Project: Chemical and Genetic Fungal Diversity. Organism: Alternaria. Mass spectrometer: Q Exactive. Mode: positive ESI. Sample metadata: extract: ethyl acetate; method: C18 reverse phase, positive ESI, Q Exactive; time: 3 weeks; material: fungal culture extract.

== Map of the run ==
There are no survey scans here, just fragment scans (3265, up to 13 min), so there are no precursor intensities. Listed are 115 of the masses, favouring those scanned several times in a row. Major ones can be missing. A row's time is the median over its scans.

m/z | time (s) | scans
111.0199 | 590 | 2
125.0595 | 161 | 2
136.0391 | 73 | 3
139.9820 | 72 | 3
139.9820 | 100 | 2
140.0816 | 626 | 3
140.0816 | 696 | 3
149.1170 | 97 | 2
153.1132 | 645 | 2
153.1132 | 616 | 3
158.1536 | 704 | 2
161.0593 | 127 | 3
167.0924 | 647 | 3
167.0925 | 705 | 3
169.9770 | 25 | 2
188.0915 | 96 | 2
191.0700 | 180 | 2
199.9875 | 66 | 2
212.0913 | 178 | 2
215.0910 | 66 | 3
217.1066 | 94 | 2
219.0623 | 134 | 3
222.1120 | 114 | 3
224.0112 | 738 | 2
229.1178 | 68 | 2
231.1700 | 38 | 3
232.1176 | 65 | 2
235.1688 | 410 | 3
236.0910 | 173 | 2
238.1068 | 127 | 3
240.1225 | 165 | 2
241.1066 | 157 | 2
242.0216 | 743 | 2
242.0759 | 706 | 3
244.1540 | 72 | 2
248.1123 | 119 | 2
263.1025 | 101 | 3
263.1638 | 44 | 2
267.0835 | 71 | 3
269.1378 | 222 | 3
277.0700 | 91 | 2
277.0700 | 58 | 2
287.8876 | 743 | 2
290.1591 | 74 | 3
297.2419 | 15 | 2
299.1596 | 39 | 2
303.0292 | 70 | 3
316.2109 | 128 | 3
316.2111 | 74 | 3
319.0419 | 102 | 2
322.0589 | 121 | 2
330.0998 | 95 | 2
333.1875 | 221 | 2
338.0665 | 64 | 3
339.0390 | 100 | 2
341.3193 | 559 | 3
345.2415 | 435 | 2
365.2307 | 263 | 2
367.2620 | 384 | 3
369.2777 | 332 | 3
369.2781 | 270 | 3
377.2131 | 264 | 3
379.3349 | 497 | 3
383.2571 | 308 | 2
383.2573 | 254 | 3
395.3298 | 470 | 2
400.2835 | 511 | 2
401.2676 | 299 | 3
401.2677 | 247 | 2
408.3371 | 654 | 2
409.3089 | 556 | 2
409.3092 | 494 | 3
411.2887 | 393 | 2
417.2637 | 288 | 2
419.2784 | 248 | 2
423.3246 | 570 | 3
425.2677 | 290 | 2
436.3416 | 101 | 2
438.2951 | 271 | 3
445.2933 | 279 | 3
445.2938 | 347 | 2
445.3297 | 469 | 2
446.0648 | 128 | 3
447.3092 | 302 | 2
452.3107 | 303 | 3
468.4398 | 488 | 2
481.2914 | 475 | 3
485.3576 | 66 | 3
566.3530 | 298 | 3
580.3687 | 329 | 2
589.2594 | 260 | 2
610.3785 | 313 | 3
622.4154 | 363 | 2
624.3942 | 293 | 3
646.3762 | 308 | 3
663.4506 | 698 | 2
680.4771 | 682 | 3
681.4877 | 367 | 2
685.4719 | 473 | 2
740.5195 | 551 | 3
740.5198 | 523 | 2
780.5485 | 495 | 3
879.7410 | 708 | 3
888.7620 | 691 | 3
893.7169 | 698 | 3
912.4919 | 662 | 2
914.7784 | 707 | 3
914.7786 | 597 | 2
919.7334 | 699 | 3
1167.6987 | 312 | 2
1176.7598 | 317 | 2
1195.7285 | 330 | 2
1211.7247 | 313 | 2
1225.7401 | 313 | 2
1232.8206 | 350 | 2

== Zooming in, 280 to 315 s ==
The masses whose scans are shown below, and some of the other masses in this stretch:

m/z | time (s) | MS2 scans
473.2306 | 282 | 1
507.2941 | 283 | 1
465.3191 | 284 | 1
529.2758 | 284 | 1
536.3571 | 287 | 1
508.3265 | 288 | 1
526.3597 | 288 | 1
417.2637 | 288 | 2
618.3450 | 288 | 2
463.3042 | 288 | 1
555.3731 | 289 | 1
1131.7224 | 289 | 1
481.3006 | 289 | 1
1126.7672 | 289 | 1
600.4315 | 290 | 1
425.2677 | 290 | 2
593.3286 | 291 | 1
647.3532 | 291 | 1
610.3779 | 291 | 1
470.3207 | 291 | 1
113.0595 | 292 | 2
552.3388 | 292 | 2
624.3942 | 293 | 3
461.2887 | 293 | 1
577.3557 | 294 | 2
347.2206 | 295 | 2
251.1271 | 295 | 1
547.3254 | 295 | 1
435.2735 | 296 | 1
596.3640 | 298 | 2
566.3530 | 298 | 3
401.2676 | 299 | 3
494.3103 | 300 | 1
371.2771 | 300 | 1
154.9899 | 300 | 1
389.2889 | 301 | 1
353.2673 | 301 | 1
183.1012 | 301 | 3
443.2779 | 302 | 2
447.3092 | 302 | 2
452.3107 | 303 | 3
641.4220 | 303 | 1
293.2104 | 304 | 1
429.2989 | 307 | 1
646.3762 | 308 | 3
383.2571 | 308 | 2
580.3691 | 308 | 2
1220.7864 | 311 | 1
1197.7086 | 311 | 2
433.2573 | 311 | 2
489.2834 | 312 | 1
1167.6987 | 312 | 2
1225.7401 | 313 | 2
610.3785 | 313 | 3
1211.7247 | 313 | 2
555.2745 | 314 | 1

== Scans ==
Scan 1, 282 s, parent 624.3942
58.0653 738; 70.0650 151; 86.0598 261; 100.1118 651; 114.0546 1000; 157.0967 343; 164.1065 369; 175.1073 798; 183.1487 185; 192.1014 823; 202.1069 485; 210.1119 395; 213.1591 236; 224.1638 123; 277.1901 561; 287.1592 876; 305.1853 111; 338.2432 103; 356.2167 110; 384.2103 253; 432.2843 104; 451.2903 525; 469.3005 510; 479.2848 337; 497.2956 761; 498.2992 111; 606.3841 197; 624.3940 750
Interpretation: Likely formula C31H53N5O8 ([M+H]+, ion C31H54N5O8+). Likely class: Peptidomimetics.
Peak formulas, by exact mass: m/z 58.0653 C3H8N+; m/z 70.0650 C4H8N+; m/z 86.0598 C4H8NO+; m/z 100.1118 C6H14N+; m/z 114.0546 C5H8NO2+; m/z 157.0967 C7H13N2O2+; m/z 164.1065 C10H14NO+; m/z 175.1073 C7H15N2O3+; m/z 183.1487 C10H19N2O+; m/z 192.1014 C11H14NO2+; m/z 202.1069 C9H16NO4+; m/z 210.1119 C11H16NO3+; m/z 213.1591 C11H21N2O2+; m/z 224.1638 C13H22NO2+; m/z 277.1901 C16H25N2O2+; m/z 287.1592 C13H23N2O5+; m/z 305.1853 C17H25N2O3+; m/z 338.2432 C18H32N3O3+; m/z 356.2167 C17H30N3O5+; m/z 432.2843 C24H38N3O4+; m/z 451.2903 C23H39N4O5+; m/z 469.3005 C23H41N4O6+; m/z 479.2848 C24H39N4O6+; m/z 497.2956 C24H41N4O7+; m/z 606.3841 C31H52N5O7+ (H2O lost); m/z 624.3940 C31H54N5O8+ precursor
Structure candidates for C31H53N5O8 [M+H]+, most likely first: CCC(C)C1NC(=O)C2CCCN2C(=O)C(CC(C)(C)O)OC(=O)CCNC(=O)C(C)N(C)C(=O)C(C(C)CC)N(C)C1=O 0.43; not listed 0.57

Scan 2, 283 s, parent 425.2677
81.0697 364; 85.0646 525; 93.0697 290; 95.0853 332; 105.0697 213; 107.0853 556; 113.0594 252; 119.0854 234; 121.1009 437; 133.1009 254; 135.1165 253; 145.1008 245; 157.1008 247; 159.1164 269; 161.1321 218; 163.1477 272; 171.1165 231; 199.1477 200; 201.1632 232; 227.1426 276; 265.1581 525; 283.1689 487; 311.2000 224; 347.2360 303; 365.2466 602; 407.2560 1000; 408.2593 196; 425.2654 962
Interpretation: The ion is C27H37O4+.
Peak formulas, by exact mass: m/z 81.0697 C6H9+; m/z 85.0646 C5H9O+; m/z 93.0697 C7H9+; m/z 95.0853 C7H11+; m/z 105.0697 C8H9+; m/z 107.0853 C8H11+; m/z 113.0594 C6H9O2+; m/z 119.0854 C9H11+; m/z 121.1009 C9H13+; m/z 133.1009 C10H13+; m/z 135.1165 C10H15+; m/z 145.1008 C11H13+; m/z 157.1008 C12H13+; m/z 159.1164 C12H15+; m/z 161.1321 C12H17+; m/z 163.1477 C12H19+; m/z 171.1165 C13H15+; m/z 199.1477 C15H19+; m/z 201.1632 C15H21+; m/z 227.1426 C16H19O+; m/z 265.1581 C19H21O+; m/z 283.1689 C19H23O2+; m/z 311.2000 C21H27O2+; m/z 347.2360 C25H31O+ (C2H6O3 lost); m/z 365.2466 C25H33O2+ (C2H4O2 lost); m/z 407.2560 C27H35O3+ (H2O lost); m/z 425.2654 C27H37O4+ precursor

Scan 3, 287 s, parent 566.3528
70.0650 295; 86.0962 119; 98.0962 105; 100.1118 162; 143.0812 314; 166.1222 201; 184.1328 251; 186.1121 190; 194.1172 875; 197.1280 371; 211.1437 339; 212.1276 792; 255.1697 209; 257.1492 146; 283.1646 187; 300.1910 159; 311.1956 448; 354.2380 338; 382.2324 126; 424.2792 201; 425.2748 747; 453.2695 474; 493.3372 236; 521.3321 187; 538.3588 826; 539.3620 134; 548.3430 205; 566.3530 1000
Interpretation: [M+H]+ of C28H47N5O7; a weak lead is CCC(C)C1NC(=O)C2CCCN2C(=O)C(CC(C)C)OC(=O)CCNC(=O)C(C)NC(=O)C(C(C)C)NC1=O or something close to it. Likely class: Peptidomimetics.
Peak formulas, by exact mass: m/z 70.0650 C4H8N+; m/z 86.0962 C5H12N+; m/z 98.0962 C6H12N+; m/z 100.1118 C6H14N+; m/z 143.0812 C6H11N2O2+; m/z 166.1222 C10H16NO+; m/z 184.1328 C10H18NO2+; m/z 186.1121 C9H16NO3+; m/z 194.1172 C11H16NO2+; m/z 197.1280 C10H17N2O2+; m/z 211.1437 C11H19N2O2+; m/z 212.1276 C11H18NO3+; m/z 255.1697 C13H23N2O3+; m/z 257.1492 C12H21N2O4+; m/z 283.1646 C14H23N2O4+; m/z 300.1910 C14H26N3O4+; m/z 311.1956 C16H27N2O4+; m/z 354.2380 C18H32N3O4+; m/z 382.2324 C19H32N3O5+; m/z 424.2792 C22H38N3O5+; m/z 425.2748 C21H37N4O5+; m/z 453.2695 C22H37N4O6+; m/z 493.3372 C26H45N4O5+ (C2H3NO2 lost); m/z 521.3321 C27H45N4O6+ (CH3NO lost); m/z 538.3588 C27H48N5O6+ (CO lost); m/z 548.3430 C28H46N5O6+ (H2O lost); m/z 566.3530 C28H48N5O7+ precursor
Structure candidates for C28H47N5O7 [M+H]+, most likely first: CCC(C)C1NC(=O)C2CCCN2C(=O)C(CC(C)C)OC(=O)CCNC(=O)C(C)NC(=O)C(C(C)C)NC1=O 0.43; CCC(C)C1NC(=O)C2CCCN2C(=O)C(C(C)CC)OC(=O)CCNC(=O)C(C)NC(=O)C(C(C)C)NC1=O 0.05; not listed 0.52

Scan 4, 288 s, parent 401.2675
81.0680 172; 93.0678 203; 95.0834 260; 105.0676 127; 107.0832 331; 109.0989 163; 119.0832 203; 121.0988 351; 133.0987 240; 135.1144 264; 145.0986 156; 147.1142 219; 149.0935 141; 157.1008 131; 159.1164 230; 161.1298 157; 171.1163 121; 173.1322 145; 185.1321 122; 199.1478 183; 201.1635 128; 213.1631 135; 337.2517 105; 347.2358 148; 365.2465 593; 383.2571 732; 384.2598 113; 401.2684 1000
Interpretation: The ion is C25H37O4+. A better scan would help confirm this.
Peak formulas, by exact mass: m/z 157.1008 C12H13+; m/z 159.1164 C12H15+; m/z 171.1163 C13H15+; m/z 173.1322 C13H17+; m/z 185.1321 C14H17+; m/z 199.1478 C15H19+; m/z 201.1635 C15H21+; m/z 213.1631 C16H21+; m/z 337.2517 C24H33O+ (CH2O2 + H2O lost); m/z 347.2358 C25H31O+ (3 H2O lost); m/z 365.2465 C25H33O2+ (2 H2O lost); m/z 383.2571 C25H35O3+ (H2O lost); m/z 401.2684 C25H37O4+ precursor

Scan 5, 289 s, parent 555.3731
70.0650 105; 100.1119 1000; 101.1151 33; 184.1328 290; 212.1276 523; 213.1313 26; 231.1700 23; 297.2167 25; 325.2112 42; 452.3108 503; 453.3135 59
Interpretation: Likely formula C28H50N4O7 ([M+H]+, ion C28H51N4O7+).
Peak formulas, by exact mass: m/z 70.0650 C4H8N+; m/z 100.1119 C6H14N+; m/z 184.1328 C10H18NO2+; m/z 212.1276 C11H18NO3+; m/z 325.2112 C17H29N2O4+; m/z 452.3108 C24H42N3O5+

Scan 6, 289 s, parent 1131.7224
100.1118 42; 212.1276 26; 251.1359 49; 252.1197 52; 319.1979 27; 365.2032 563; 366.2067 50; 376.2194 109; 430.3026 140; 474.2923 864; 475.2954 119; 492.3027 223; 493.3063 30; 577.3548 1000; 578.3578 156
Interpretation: Appears at about the same time as scan 5, and the two masses fit one molecule, C28H50N4O7, as [M+H]+ there and [2M+Na]+ here. That would make the ion C56H100N8NaO14+.
Peak formulas, by exact mass: m/z 100.1118 C6H14N+

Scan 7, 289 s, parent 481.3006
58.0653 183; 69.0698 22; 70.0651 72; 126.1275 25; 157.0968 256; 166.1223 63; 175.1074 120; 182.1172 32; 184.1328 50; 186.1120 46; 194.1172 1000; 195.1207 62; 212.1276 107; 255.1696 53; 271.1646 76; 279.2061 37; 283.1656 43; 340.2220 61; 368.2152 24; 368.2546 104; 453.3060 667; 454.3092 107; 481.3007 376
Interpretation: Likely formula C24H40N4O6 ([M+H]+, ion C24H41N4O6+). Likely class: Peptidomimetics.
Peak formulas, by exact mass: m/z 58.0653 C3H8N+; m/z 70.0651 C4H8N+; m/z 157.0968 C7H13N2O2+; m/z 166.1223 C10H16NO+; m/z 175.1074 C7H15N2O3+; m/z 184.1328 C10H18NO2+; m/z 186.1120 C9H16NO3+; m/z 194.1172 C11H16NO2+; m/z 212.1276 C11H18NO3+; m/z 255.1696 C13H23N2O3+; m/z 271.1646 C13H23N2O4+; m/z 283.1656 C14H23N2O4+; m/z 340.2220 C17H30N3O4+; m/z 368.2546 C19H34N3O4+; m/z 453.3060 C23H41N4O5+ (CO lost); m/z 481.3007 C24H41N4O6+ precursor

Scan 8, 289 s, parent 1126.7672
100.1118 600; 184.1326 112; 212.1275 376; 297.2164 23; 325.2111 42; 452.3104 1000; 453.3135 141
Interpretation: Comes out with scan 5, and together they fit one molecule, C28H50N4O7, as [M+H]+ there and [2M+NH4]+ here. So this ion is probably C56H104N9O14+.
Peak formulas, by exact mass: m/z 100.1118 C6H14N+; m/z 184.1326 C10H18NO2+; m/z 212.1275 C11H18NO3+; m/z 325.2111 C17H29N2O4+

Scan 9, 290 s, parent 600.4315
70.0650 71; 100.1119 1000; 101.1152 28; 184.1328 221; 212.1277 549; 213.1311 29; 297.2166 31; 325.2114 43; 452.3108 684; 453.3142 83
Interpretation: Likely formula C30H54N4O7 ([M+NH4]+, ion C30H58N5O7+). Likely class: Carboxylic acids and derivatives.
Peak formulas, by exact mass: m/z 70.0650 C4H8N+; m/z 100.1119 C6H14N+; m/z 184.1328 C10H18NO2+; m/z 212.1277 C11H18NO3+; m/z 325.2114 C17H29N2O4+; m/z 452.3108 C24H42N3O5+

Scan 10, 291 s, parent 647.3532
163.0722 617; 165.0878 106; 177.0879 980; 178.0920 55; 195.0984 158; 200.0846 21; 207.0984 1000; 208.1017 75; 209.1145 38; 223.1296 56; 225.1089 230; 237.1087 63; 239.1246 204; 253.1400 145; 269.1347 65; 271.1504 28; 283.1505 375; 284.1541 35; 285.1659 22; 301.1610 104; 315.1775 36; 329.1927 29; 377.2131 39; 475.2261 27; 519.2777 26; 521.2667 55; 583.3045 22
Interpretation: Tentative composition C24H47N12O9+.
Peak formulas, by exact mass: m/z 163.0722 C6H7N6+; m/z 165.0878 C6H9N6+; m/z 177.0879 C7H9N6+; m/z 195.0984 C7H11N6O+; m/z 207.0984 C8H11N6O+; m/z 223.1296 C9H15N6O+; m/z 225.1089 C8H13N6O2+; m/z 237.1087 C9H13N6O2+; m/z 239.1246 C9H15N6O2+; m/z 521.2667 C19H37N8O9+
Structure candidates for C24H46N12O9 [M+H]+, most likely first: COCN(COC)c1nc(NCOCNc2nc(N(COC)COC)nc(N(COC)COC)n2)nc(N(COC)COC)n1 0.33; not listed 0.67

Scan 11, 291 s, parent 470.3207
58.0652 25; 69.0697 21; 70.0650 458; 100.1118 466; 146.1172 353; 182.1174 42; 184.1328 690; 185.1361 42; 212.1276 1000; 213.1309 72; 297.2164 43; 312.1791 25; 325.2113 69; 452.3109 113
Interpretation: Likely formula C24H43N3O6 ([M+H]+, ion C24H44N3O6+). Likely class: Carboxylic acids and derivatives.
Peak formulas, by exact mass: m/z 70.0650 C4H8N+; m/z 100.1118 C6H14N+; m/z 146.1172 C7H16NO2+; m/z 182.1174 C10H16NO2+; m/z 184.1328 C10H18NO2+; m/z 212.1276 C11H18NO3+; m/z 297.2164 C16H29N2O3+; m/z 325.2113 C17H29N2O4+; m/z 452.3109 C24H42N3O5+ (H2O lost)

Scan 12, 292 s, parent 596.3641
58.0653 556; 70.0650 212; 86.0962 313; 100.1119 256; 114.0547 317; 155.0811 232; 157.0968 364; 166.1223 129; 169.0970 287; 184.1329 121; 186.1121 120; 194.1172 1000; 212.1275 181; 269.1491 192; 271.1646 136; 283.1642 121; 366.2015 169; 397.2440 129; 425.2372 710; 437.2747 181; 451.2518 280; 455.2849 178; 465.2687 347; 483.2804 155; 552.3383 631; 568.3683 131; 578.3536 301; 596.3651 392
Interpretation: [M+H]+ of C29H49N5O8; probably Destruxin F, CCC(C)C1NC(=O)C2CCCN2C(=O)C(CC(C)O)OC(=O)CCNC(=O)C(C)N(C)C(=O)C(C(C)C)N(C)C1=O or a near isomer. Likely class: Peptidomimetics.
Peak formulas, by exact mass: m/z 58.0653 C3H8N+; m/z 70.0650 C4H8N+; m/z 86.0962 C5H12N+; m/z 100.1119 C6H14N+; m/z 114.0547 C5H8NO2+; m/z 155.0811 C7H11N2O2+; m/z 157.0968 C7H13N2O2+; m/z 166.1223 C10H16NO+; m/z 169.0970 C8H13N2O2+; m/z 184.1329 C10H18NO2+; m/z 186.1121 C9H16NO3+; m/z 194.1172 C11H16NO2+; m/z 212.1275 C11H18NO3+; m/z 269.1491 C13H21N2O4+; m/z 271.1646 C13H23N2O4+; m/z 283.1642 C14H23N2O4+; m/z 366.2015 C18H28N3O5+; m/z 397.2440 C19H33N4O5+; m/z 425.2372 C20H33N4O6+; m/z 437.2747 C22H37N4O5+; m/z 455.2849 C22H39N4O6+; m/z 465.2687 C23H37N4O6+; m/z 483.2804 C23H39N4O7+; m/z 552.3383 C27H46N5O7+ (C2H4O lost); m/z 568.3683 C28H50N5O7+ (CO lost); m/z 578.3536 C29H48N5O7+ (H2O lost); m/z 596.3651 C29H50N5O8+ precursor

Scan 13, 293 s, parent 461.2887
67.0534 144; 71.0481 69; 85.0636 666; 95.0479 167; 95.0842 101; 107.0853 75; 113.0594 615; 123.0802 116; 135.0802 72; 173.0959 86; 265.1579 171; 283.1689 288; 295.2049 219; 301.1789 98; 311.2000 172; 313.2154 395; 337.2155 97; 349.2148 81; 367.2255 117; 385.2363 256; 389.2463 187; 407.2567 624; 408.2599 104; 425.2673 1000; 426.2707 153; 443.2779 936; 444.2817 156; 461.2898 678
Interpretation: Likely formula C27H40O6 ([M+H]+, ion C27H41O6+).
Peak formulas, by exact mass: m/z 67.0534 C5H7+; m/z 71.0481 C4H7O+; m/z 107.0853 C8H11+; m/z 113.0594 C6H9O2+; m/z 123.0802 C8H11O+; m/z 135.0802 C9H11O+; m/z 173.0959 C12H13O+; m/z 283.1689 C19H23O2+; m/z 295.2049 C21H27O+; m/z 301.1789 C19H25O3+; m/z 311.2000 C21H27O2+; m/z 313.2154 C21H29O2+; m/z 349.2148 C24H29O2+; m/z 367.2255 C24H31O3+; m/z 385.2363 C24H33O4+ (C3H8O2 lost); m/z 389.2463 C27H33O2+; m/z 407.2567 C27H35O3+ (3 H2O lost); m/z 425.2673 C27H37O4+ (2 H2O lost); m/z 443.2779 C27H39O5+ (H2O lost); m/z 461.2898 C27H41O6+ precursor

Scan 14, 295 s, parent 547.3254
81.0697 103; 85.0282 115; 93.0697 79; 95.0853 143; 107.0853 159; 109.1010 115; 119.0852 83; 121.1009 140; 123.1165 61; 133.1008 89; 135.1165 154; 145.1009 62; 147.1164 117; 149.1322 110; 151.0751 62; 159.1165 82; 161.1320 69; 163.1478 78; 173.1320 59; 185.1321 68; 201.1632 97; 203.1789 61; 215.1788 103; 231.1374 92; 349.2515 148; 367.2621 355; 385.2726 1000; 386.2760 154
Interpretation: Likely formula C31H46O8 ([M+H]+, ion C31H47O8+).
Peak formulas, by exact mass: m/z 81.0697 C6H9+; m/z 85.0282 C4H5O2+; m/z 93.0697 C7H9+; m/z 95.0853 C7H11+; m/z 107.0853 C8H11+; m/z 109.1010 C8H13+; m/z 119.0852 C9H11+; m/z 121.1009 C9H13+; m/z 123.1165 C9H15+; m/z 133.1008 C10H13+; m/z 135.1165 C10H15+; m/z 145.1009 C11H13+; m/z 147.1164 C11H15+; m/z 149.1322 C11H17+; m/z 151.0751 C9H11O2+; m/z 159.1165 C12H15+; m/z 161.1320 C12H17+; m/z 163.1478 C12H19+; m/z 173.1320 C13H17+; m/z 185.1321 C14H17+; m/z 201.1632 C15H21+; m/z 203.1789 C15H23+; m/z 215.1788 C16H23+; m/z 231.1374 C15H19O2+; m/z 349.2515 C25H33O+; m/z 367.2621 C25H35O2+; m/z 385.2726 C25H37O3+

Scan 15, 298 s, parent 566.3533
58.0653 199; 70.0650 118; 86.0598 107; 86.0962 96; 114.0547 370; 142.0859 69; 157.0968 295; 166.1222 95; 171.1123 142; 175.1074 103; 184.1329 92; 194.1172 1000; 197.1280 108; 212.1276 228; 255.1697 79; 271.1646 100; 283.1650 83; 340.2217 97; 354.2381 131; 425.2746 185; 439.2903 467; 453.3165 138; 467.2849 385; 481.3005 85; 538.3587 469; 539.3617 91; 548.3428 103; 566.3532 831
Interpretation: [M+H]+ of C28H47N5O7; a weak lead is CCC1OC(=O)CCNC(=O)C(C)N(C)C(=O)C(C(C)C)N(C)C(=O)C(C(C)CC)NC(=O)C2CCCN2C1=O or something close to it. Likely class: Peptidomimetics.
Peak formulas, by exact mass: m/z 58.0653 C3H8N+; m/z 70.0650 C4H8N+; m/z 86.0598 C4H8NO+; m/z 86.0962 C5H12N+; m/z 114.0547 C5H8NO2+; m/z 142.0859 C7H12NO2+; m/z 157.0968 C7H13N2O2+; m/z 166.1222 C10H16NO+; m/z 171.1123 C8H15N2O2+; m/z 175.1074 C7H15N2O3+; m/z 184.1329 C10H18NO2+; m/z 194.1172 C11H16NO2+; m/z 197.1280 C10H17N2O2+; m/z 212.1276 C11H18NO3+; m/z 255.1697 C13H23N2O3+; m/z 271.1646 C13H23N2O4+; m/z 283.1650 C14H23N2O4+; m/z 340.2217 C17H30N3O4+; m/z 354.2381 C18H32N3O4+; m/z 425.2746 C21H37N4O5+; m/z 439.2903 C22H39N4O5+; m/z 467.2849 C23H39N4O6+ (C5H9NO lost); m/z 481.3005 C24H41N4O6+ (C4H7NO lost); m/z 538.3587 C27H48N5O6+ (CO lost); m/z 548.3428 C28H46N5O6+ (H2O lost); m/z 566.3532 C28H48N5O7+ precursor

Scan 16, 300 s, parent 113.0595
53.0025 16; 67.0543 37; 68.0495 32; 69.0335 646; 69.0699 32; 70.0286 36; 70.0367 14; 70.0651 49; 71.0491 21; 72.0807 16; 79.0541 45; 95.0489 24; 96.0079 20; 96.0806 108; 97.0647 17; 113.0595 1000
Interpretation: Tentatively (Hydroxyethyl)methacrylate, C=C(C)C(=O)OCCO (C6H10O3, [M+H-H2O]+).
Peak formulas, by exact mass: m/z 67.0543 C5H7+ (CH2O2 lost); m/z 69.0335 C4H5O+ (C2H4O lost); m/z 69.0699 C5H9+ (CO2 lost); m/z 113.0595 C6H9O2+ precursor
Structure candidates for C6H10O3 [M+H-H2O]+, most likely first: (Hydroxyethyl)methacrylate, C=C(C)C(=O)OCCO 0.67; not listed 0.33

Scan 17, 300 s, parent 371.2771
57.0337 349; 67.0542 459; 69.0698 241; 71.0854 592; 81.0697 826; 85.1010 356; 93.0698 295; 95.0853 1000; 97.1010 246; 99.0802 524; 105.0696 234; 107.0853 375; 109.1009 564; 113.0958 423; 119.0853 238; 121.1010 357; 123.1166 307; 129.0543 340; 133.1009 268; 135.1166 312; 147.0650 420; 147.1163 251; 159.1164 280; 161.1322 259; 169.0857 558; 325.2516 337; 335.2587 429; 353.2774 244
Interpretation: Likely formula C21H38O5 ([M+H]+, ion C21H39O5+).
Peak formulas, by exact mass: m/z 57.0337 C3H5O+; m/z 67.0542 C5H7+; m/z 69.0698 C5H9+; m/z 71.0854 C5H11+; m/z 81.0697 C6H9+; m/z 85.1010 C6H13+; m/z 93.0698 C7H9+; m/z 95.0853 C7H11+; m/z 97.1010 C7H13+; m/z 99.0802 C6H11O+; m/z 105.0696 C8H9+; m/z 107.0853 C8H11+; m/z 109.1009 C8H13+; m/z 113.0958 C7H13O+; m/z 119.0853 C9H11+; m/z 121.1010 C9H13+; m/z 123.1166 C9H15+; m/z 129.0543 C6H9O3+; m/z 133.1009 C10H13+; m/z 135.1166 C10H15+; m/z 147.0650 C6H11O4+; m/z 147.1163 C11H15+; m/z 159.1164 C12H15+; m/z 161.1322 C12H17+; m/z 169.0857 C9H13O3+; m/z 335.2587 C21H35O3+ (2 H2O lost)

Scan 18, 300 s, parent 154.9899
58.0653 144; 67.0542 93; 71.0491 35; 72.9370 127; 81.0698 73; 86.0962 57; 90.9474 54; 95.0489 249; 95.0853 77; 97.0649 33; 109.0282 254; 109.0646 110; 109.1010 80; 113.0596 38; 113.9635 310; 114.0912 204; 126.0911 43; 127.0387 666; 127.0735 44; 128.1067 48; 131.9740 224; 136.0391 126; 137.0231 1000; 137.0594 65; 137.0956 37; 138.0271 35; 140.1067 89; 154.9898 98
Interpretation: Reads as iron adduct ion (FeC4H7N2O+). A better scan would help confirm this.

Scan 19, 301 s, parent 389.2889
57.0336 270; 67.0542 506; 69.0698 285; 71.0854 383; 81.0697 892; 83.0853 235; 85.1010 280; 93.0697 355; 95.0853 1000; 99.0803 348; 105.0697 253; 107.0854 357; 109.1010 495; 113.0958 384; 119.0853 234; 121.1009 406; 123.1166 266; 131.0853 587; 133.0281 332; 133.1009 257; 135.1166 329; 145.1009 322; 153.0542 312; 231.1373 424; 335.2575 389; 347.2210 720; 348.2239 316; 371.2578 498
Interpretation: Tentative composition C21H41O6+. This ion alone may not settle the call.
Peak formulas, by exact mass: m/z 57.0336 C3H5O+; m/z 67.0542 C5H7+; m/z 69.0698 C5H9+; m/z 71.0854 C5H11+; m/z 81.0697 C6H9+; m/z 83.0853 C6H11+; m/z 85.1010 C6H13+; m/z 93.0697 C7H9+; m/z 95.0853 C7H11+; m/z 99.0803 C6H11O+; m/z 105.0697 C8H9+; m/z 107.0854 C8H11+; m/z 109.1010 C8H13+; m/z 113.0958 C7H13O+; m/z 119.0853 C9H11+; m/z 121.1009 C9H13+; m/z 123.1166 C9H15+; m/z 131.0853 C10H11+; m/z 133.0281 C8H5O2+; m/z 133.1009 C10H13+; m/z 135.1166 C10H15+; m/z 145.1009 C11H13+; m/z 153.0542 C8H9O3+; m/z 335.2575 C21H35O3+ (3 H2O lost)

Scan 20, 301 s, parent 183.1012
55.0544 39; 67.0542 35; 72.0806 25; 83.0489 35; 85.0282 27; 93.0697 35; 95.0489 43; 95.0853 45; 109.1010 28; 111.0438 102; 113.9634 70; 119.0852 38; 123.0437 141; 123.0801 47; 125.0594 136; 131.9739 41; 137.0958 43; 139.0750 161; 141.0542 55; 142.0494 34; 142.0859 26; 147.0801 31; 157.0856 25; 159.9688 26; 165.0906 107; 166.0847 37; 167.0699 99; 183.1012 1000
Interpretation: Likely formula C10H14O3 ([M+H]+, ion C10H15O3+).
Peak formulas, by exact mass: m/z 55.0544 C4H7+; m/z 67.0542 C5H7+; m/z 83.0489 C5H7O+; m/z 85.0282 C4H5O2+ (C6H10O lost); m/z 93.0697 C7H9+ (C3H6O3 lost); m/z 95.0489 C6H7O+ (C4H8O2 lost); m/z 95.0853 C7H11+ (C3H4O3 lost); m/z 109.1010 C8H13+ (C2H2O3 lost); m/z 111.0438 C6H7O2+ (C4H8O lost); m/z 119.0852 C9H11+ (CH2O2 + H2O lost); m/z 123.0437 C7H7O2+ (C3H8O lost); m/z 123.0801 C8H11O+ (C2H4O2 lost); m/z 125.0594 C7H9O2+ (C3H6O lost); m/z 137.0958 C9H13O+ (CH2O2 lost); m/z 139.0750 C8H11O2+ (C2H4O lost); m/z 141.0542 C7H9O3+ (C3H6 lost); m/z 147.0801 C10H11O+ (2 H2O lost); m/z 157.0856 C8H13O3+ (C2H2 lost); m/z 165.0906 C10H13O2+ (H2O lost); m/z 167.0699 C9H11O3+ (CH4 lost); m/z 183.1012 C10H15O3+ precursor

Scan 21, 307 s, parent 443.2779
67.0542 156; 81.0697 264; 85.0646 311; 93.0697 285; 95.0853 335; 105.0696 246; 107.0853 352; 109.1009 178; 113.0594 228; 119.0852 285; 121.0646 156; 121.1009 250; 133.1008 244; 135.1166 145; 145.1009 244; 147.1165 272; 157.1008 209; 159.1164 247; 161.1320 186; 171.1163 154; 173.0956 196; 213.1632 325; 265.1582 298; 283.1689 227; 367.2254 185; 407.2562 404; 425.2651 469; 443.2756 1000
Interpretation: Losses from the precursor: 2 H2O to 407.2562. By mass alone: 171.1163 C13H15+, 161.1320 C12H17+, 159.1164 C12H15+, 157.1008 C12H13+, 147.1165 C11H15+, 145.1009 C11H13+, 135.1166 C10H15+, 133.1008 C10H13+, 121.1009 C9H13+, 121.0646 C8H9O+, 119.0852 C9H11+, 113.0594 C6H9O2+, 109.1009 C8H13+, 107.0853 C8H11+, 105.0696 C8H9+, 95.0853 C7H11+, 93.0697 C7H9+, 85.0646 C5H9O+, 81.0697 C6H9+, 67.0542 C5H7+.

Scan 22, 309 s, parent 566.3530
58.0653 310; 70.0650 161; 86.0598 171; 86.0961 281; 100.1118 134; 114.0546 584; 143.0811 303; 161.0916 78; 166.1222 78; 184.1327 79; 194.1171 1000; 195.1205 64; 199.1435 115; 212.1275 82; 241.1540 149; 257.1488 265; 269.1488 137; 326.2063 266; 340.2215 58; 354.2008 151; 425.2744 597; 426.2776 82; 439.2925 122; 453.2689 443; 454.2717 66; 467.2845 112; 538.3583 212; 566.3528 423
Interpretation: [M+H]+ of C28H47N5O7; a weak lead is CCC1NC(=O)C2CCCN2C(=O)C(CC(C)C)OC(=O)CCNC(=O)C(C)N(C)C(=O)C(C(C)C)N(C)C1=O or something close to it. Likely class: Peptidomimetics.
Peak formulas, by exact mass: m/z 58.0653 C3H8N+; m/z 70.0650 C4H8N+; m/z 86.0598 C4H8NO+; m/z 86.0961 C5H12N+; m/z 100.1118 C6H14N+; m/z 114.0546 C5H8NO2+; m/z 143.0811 C6H11N2O2+; m/z 161.0916 C6H13N2O3+; m/z 166.1222 C10H16NO+; m/z 184.1327 C10H18NO2+; m/z 194.1171 C11H16NO2+; m/z 199.1435 C10H19N2O2+; m/z 212.1275 C11H18NO3+; m/z 241.1540 C12H21N2O3+; m/z 257.1488 C12H21N2O4+; m/z 269.1488 C13H21N2O4+; m/z 326.2063 C16H28N3O4+; m/z 340.2215 C17H30N3O4+; m/z 354.2008 C17H28N3O5+; m/z 425.2744 C21H37N4O5+; m/z 453.2689 C22H37N4O6+; m/z 467.2845 C23H39N4O6+ (C5H9NO lost); m/z 538.3583 C27H48N5O6+ (CO lost); m/z 566.3528 C28H48N5O7+ precursor

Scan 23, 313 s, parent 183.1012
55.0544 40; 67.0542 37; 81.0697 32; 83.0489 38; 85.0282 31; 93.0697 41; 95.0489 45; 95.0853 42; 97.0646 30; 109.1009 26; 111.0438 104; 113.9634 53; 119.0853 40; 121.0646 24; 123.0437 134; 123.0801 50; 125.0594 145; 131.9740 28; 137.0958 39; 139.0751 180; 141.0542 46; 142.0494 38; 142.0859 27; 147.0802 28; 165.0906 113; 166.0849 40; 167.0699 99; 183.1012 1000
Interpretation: Likely formula C10H14O3 ([M+H]+, ion C10H15O3+).
Peak formulas, by exact mass: m/z 55.0544 C4H7+; m/z 67.0542 C5H7+; m/z 81.0697 C6H9+; m/z 83.0489 C5H7O+; m/z 85.0282 C4H5O2+ (C6H10O lost); m/z 93.0697 C7H9+ (C3H6O3 lost); m/z 95.0489 C6H7O+ (C4H8O2 lost); m/z 95.0853 C7H11+ (C3H4O3 lost); m/z 97.0646 C6H9O+ (C4H6O2 lost); m/z 109.1009 C8H13+ (C2H2O3 lost); m/z 111.0438 C6H7O2+ (C4H8O lost); m/z 119.0853 C9H11+ (CH2O2 + H2O lost); m/z 121.0646 C8H9O+ (C2H6O2 lost); m/z 123.0437 C7H7O2+ (C3H8O lost); m/z 123.0801 C8H11O+ (C2H4O2 lost); m/z 125.0594 C7H9O2+ (C3H6O lost); m/z 137.0958 C9H13O+ (CH2O2 lost); m/z 139.0751 C8H11O2+ (C2H4O lost); m/z 141.0542 C7H9O3+ (C3H6 lost); m/z 147.0802 C10H11O+ (2 H2O lost); m/z 165.0906 C10H13O2+ (H2O lost); m/z 167.0699 C9H11O3+ (CH4 lost); m/z 183.1012 C10H15O3+ precursor

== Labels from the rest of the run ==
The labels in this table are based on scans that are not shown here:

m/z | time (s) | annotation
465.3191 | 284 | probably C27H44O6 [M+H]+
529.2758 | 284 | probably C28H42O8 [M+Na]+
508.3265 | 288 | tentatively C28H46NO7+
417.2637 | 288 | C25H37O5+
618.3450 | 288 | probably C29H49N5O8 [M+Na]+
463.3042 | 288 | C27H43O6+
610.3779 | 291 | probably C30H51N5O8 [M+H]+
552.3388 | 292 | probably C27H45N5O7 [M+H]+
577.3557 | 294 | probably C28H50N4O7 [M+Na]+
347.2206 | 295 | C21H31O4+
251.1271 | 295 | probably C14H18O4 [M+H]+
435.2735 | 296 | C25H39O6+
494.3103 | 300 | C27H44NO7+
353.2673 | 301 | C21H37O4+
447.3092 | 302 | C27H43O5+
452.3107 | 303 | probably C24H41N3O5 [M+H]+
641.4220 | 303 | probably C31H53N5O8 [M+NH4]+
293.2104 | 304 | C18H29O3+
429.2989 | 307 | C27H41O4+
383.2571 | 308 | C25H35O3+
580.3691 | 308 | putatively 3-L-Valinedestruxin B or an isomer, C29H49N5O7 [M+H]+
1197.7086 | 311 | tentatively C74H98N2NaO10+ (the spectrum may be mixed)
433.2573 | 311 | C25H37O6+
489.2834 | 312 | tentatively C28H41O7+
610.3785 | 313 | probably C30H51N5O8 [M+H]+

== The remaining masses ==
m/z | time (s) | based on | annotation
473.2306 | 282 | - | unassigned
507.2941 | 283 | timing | probably [M+H]+ of the molecule that gives 529.2758 (C28H42O8)
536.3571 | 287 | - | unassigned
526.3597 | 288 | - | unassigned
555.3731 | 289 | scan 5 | probably C28H50N4O7 [M+H]+
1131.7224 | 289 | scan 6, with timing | probably [2M+Na]+ of the molecule that gives 555.3731 (C28H50N4O7)
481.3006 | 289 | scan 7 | probably C24H40N4O6 [M+H]+
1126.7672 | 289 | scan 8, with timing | probably [2M+NH4]+ of the molecule that gives 555.3731 (C28H50N4O7)
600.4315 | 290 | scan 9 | probably C30H54N4O7 [M+NH4]+
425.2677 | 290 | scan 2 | C27H37O4+
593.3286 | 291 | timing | probably [M+K]+ of the molecule that gives 555.3731 (C28H50N4O7)
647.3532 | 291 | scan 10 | tentatively C24H47N12O9+
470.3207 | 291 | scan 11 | probably C24H43N3O6 [M+H]+
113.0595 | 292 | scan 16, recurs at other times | tentatively (Hydroxyethyl)methacrylate, C6H10O3 [M+H-H2O]+, usually a lab contaminant (perhaps background, or a peak's tail)
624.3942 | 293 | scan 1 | probably C31H53N5O8 [M+H]+
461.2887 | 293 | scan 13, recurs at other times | probably C27H40O6 [M+H]+ (perhaps background, or a peak's tail)
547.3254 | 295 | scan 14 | probably C31H46O8 [M+H]+
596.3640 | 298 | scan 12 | likely Destruxin F or an isomer, C29H49N5O8 [M+H]+
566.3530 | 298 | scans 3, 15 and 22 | tentatively CCC(C)C1NC(=O)C2CCCN2C(=O)C(CC(C)C)OC(=O)CCNC(=O)C(C)NC(=O)C(C(C)C)NC1=O or an isomer, C28H47N5O7 [M+H]+
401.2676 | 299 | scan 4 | probably C25H37O4+
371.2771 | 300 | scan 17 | probably C21H38O5 [M+H]+
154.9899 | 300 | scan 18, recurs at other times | probably an iron adduct ion (perhaps background, or a peak's tail)
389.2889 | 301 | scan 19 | tentatively C21H41O6+
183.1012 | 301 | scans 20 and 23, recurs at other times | probably C10H14O3 [M+H]+ (perhaps background, or a peak's tail)
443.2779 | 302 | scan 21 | unassigned
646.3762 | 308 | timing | probably [M+Na]+ of the molecule that gives 641.4220 (C31H53N5O8)
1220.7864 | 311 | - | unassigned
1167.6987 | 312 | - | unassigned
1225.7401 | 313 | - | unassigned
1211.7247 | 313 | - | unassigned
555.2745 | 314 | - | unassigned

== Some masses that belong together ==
- At 284 s, 2 masses probably come from one molecule, C28H42O8: 529.2758 [M+Na]+ and 507.2941 [M+H]+.
- At 289 s, 4 masses probably come from one molecule, C28H50N4O7: 555.3731 [M+H]+, 593.3286 [M+K]+, 1131.7224 [2M+Na]+ and 1126.7672 [2M+NH4]+.
- At 303 s, 2 masses probably come from one molecule, C31H53N5O8: 641.4220 [M+NH4]+ and 646.3762 [M+Na]+.